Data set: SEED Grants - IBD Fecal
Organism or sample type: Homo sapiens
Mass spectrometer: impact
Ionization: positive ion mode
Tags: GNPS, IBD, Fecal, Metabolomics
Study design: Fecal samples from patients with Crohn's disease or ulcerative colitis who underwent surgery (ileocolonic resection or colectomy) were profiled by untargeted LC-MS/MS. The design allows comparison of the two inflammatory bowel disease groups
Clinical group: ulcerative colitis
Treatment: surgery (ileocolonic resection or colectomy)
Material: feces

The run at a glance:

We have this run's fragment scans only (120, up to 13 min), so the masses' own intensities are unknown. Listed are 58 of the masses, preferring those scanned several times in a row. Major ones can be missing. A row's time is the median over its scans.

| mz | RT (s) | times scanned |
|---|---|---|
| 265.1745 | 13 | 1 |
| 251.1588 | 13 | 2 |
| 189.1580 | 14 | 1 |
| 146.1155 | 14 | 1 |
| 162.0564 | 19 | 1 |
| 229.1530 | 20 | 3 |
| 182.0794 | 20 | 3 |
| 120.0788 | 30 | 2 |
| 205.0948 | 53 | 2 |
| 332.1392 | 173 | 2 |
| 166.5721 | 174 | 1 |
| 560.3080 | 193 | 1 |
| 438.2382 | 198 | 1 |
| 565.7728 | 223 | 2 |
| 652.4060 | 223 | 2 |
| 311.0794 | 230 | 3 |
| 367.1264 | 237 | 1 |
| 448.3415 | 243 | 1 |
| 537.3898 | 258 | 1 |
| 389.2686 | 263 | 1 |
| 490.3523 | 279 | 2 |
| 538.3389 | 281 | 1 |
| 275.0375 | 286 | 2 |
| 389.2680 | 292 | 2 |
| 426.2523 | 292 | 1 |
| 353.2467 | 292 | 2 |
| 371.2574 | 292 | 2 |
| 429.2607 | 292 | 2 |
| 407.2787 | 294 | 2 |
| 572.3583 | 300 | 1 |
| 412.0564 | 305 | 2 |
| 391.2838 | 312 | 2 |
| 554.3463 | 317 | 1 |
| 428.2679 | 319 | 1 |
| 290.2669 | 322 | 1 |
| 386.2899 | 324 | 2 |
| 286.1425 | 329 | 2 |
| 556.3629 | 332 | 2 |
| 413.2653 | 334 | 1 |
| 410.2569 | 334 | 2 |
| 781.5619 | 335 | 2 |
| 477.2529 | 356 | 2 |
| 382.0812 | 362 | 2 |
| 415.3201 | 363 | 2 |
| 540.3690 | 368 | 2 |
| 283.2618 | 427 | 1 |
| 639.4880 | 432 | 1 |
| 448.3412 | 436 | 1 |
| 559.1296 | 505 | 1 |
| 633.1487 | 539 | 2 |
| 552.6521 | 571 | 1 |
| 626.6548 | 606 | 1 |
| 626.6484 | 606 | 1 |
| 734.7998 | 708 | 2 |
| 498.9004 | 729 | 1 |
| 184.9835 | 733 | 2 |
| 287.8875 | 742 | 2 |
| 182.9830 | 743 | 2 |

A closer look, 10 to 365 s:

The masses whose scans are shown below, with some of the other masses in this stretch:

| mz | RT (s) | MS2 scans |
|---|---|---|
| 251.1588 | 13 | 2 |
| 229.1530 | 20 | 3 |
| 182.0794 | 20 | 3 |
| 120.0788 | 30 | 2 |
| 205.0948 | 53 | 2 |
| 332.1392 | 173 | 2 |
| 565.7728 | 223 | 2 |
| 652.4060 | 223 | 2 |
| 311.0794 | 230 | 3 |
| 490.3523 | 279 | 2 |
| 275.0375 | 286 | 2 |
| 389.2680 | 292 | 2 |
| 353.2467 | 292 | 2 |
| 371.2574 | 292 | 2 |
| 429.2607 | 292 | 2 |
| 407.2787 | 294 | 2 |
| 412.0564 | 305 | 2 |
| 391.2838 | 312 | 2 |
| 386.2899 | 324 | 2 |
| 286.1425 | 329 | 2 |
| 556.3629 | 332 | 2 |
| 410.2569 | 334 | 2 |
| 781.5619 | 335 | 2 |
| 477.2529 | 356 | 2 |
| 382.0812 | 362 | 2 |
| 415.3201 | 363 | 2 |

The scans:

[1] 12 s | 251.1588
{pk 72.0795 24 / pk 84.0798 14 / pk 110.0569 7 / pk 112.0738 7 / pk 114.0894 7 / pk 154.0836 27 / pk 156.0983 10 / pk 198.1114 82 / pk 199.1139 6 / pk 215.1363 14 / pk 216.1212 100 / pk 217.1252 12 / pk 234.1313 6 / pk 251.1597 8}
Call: Peaks explained: 216.1212 C10H18NO4+, 198.1114 C10H16NO3+. Likely formula C10H22N2O5 ([M+H]+, ion C10H23N2O5+). Class: Organooxygen compounds.
Structure candidates for C10H22N2O5 [M+H]+, most likely first:
NCCCCNCC(=O)C(O)C(O)C(O)CO (in silico) 10%
NCCCCNCC1(O)OCC(O)C(O)C1O (in silico) 6%
NCCCCNC(C=O)C(O)C(O)C(O)CO (in silico) 4%
something else 80%

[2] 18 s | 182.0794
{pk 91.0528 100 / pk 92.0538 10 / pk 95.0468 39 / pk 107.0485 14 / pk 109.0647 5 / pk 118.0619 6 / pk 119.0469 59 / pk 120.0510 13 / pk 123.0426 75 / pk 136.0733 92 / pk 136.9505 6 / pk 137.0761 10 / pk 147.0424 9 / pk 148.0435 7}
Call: Neutral losses: CH2O2 (formic acid (or H2O + CO)) to 136.0733. Characteristic ions: 136.0733 tyrosine immonium, 91.0528 benzyl/tropylium. C9H11NO3, seen as [M+H]+. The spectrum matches Tyrosine, NC(Cc1ccc(O)cc1)C(=O)O (MSI level 2).

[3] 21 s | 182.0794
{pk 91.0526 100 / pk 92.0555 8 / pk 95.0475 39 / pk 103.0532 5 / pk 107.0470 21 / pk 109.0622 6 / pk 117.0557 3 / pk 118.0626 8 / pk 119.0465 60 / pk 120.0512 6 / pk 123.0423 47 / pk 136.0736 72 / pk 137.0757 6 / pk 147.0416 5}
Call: C9H11NO3, seen as [M+H]+. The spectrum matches Tyrosine, NC(Cc1ccc(O)cc1)C(=O)O (MSI level 2).

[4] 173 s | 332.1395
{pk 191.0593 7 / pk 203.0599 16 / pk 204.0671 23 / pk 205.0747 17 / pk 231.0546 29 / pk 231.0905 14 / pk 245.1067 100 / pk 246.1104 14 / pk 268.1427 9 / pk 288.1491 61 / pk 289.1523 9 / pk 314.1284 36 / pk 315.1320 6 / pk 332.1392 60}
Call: Assigned product ions: 288.1491 C16H19FN3O+, 245.1067 C14H14FN2O+. Likely formula C17H18FN3O3 ([M+H]+, ion C17H19FN3O3+). Class: Quinolines and derivatives.

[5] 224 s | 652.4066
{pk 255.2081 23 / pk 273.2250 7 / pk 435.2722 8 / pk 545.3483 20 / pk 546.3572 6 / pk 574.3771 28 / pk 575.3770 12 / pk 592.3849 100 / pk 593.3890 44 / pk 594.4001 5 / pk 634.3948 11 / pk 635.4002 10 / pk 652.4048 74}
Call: Formula C42H51F2N3O ([M+H]+), rings plus double bonds: 18. No structure assigned.

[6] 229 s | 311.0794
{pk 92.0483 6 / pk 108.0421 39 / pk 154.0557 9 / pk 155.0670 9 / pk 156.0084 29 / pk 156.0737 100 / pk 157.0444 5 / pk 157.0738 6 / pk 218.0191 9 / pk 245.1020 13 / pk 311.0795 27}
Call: Level 2: Sulfadimethoxine | C12H14N4O4S | [M+H]+ | COc1cc(NS(=O)(=O)c2ccc(N)cc2)nc(OC)n1 The spectrum does not separate it from Sulfadoxine (COc1ncnc(NS(=O)(=O)c2ccc(N)cc2)c1OC). Class: Benzene and substituted derivatives.

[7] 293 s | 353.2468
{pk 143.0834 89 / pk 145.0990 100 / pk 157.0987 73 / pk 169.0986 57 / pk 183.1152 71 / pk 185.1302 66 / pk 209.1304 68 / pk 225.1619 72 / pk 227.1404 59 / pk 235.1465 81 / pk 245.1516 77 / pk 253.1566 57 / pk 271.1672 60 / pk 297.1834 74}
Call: The ion is C24H33O2+. Class: Steroids and steroid derivatives. May be an in-source fragment.

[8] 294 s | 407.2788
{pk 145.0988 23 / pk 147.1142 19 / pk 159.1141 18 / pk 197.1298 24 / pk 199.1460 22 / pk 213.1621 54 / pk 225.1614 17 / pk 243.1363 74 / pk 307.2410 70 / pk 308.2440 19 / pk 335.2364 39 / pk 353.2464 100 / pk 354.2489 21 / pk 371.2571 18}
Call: [M+H]+, C24H38O5, O=C1CC2C(C(O)CC3CC(O)CCC32C)C2CCC(C(C)CCC(=O)O)C12C, 3-alpha-7-beta-12-keto [level 2]. Class: Lipids and lipid-like molecules > Steroids and steroid derivatives.

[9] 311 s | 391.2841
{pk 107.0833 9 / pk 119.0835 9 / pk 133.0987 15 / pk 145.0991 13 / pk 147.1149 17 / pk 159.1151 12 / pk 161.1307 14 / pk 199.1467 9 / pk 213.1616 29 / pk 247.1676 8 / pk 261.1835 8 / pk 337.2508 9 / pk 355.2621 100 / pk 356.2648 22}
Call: C24H40O5, seen as [M+H-H2O]+. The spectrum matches cholic acid, C(CC(=O)O)C(C)C1CCC2C3C(O)CC4CC(O)CCC4(C)C3CC(O)C12C (MSI level 2). Alternative with the same formula: Cygnocholic acid (CC(CCC(=O)O)C1CC(O)C2C3C(O)CC4CC(O)CCC4(C)C3CCC12C). Compound class: Lipids and lipid-like molecules > Steroids and steroid derivatives.

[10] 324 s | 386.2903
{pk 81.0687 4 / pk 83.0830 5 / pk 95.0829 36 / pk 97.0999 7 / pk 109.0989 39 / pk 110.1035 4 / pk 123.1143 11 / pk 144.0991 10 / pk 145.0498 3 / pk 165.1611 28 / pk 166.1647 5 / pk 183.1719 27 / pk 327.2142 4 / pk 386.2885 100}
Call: Peaks explained: 183.1719 C12H23O+, 165.1611 C12H21+, 109.0989 C8H13+. The ion is C21H40NO5+.

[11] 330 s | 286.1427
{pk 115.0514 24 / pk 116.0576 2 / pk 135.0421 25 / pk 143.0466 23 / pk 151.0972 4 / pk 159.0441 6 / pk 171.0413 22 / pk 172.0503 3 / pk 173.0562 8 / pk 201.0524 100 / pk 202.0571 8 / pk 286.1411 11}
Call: Assigned ions: 201.0524 C12H9O3+, 171.0413 C11H7O2+, 143.0466 C10H7O+, 135.0421 C8H7O2+. Putatively Piperine (C17H19NO3, [M+H]+): O=C(C=CC=Cc1ccc2c(c1)OCO2)N1CCCCC1

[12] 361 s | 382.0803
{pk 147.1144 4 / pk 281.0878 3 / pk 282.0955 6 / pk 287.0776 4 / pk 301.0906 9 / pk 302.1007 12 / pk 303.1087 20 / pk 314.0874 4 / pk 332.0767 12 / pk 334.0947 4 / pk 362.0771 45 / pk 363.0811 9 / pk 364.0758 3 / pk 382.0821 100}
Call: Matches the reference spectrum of celecoxib. Formula C17H14F3N3O2S, ion [M+H]+, structure Cc1ccc(-c2cc(C(F)(F)F)nn2-c2ccc(S(N)(=O)=O)cc2)cc1.

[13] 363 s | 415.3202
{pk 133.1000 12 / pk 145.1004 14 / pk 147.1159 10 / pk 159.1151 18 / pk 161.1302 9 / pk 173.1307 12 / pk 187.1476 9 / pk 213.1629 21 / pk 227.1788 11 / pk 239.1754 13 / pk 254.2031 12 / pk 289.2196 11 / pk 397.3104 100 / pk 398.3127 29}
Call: Peaks explained: 213.1629 C16H21+, 159.1151 C12H15+, 145.1004 C11H13+. [M+H-2H2O]+, C27H46O5, CC12C(O)CC3C(C(O)CC4CC(O)CCC43C)C1CCC2C(C)CCCC(C)C(=O)O, trihydroxycholestanoic acid [level 2]. Class: Steroids and steroid derivatives.

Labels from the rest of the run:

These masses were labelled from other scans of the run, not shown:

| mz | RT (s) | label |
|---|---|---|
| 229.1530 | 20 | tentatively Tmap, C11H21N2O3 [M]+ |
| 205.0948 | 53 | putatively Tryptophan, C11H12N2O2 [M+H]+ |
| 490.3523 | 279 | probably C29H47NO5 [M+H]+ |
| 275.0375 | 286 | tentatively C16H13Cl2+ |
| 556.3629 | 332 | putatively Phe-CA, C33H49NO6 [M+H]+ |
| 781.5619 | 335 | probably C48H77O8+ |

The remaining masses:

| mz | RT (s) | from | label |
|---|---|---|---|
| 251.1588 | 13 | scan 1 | probably C10H22N2O5 [M+H]+ |
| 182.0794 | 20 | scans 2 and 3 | putatively Tyrosine, C9H11NO3 [M+H]+ |
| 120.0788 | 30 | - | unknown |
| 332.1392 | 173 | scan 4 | probably C17H18FN3O3 [M+H]+ |
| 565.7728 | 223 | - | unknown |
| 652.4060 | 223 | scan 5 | probably C42H51F2N3O [M+H]+ |
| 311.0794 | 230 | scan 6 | putatively Sulfadimethoxine or an isomer, C12H14N4O4S [M+H]+, often an added standard |
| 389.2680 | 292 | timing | probably [M+H-H2O]+ of the molecule that gives 407.2787 (putatively 3-alpha-7-beta-12-keto) |
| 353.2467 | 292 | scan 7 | C24H33O2+ |
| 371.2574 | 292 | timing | probably [M+H-2H2O]+ of the molecule that gives 407.2787 (putatively 3-alpha-7-beta-12-keto) |
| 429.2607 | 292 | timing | probably [M+Na]+ of the molecule that gives 407.2787 (putatively 3-alpha-7-beta-12-keto) |
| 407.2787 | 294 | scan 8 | putatively 3-alpha-7-beta-12-keto, C24H38O5 [M+H]+ |
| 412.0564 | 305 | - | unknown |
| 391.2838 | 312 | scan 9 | putatively cholic acid or an isomer, C24H40O5 [M+H-H2O]+ |
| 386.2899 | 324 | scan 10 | C21H40NO5+ |
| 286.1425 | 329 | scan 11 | putatively Piperine, C17H19NO3 [M+H]+ |
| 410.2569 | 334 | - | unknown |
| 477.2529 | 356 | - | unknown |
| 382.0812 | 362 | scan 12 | putatively celecoxib, C17H14F3N3O2S [M+H]+ |
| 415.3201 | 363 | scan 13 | putatively trihydroxycholestanoic acid, C27H46O5 [M+H-2H2O]+ |

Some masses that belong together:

- At 294 s, 4 masses probably come from one molecule, putatively 3-alpha-7-beta-12-keto (C24H38O5): 407.2787 [M+H]+, 429.2607 [M+Na]+, 389.2680 [M+H-H2O]+ and 371.2574 [M+H-2H2O]+.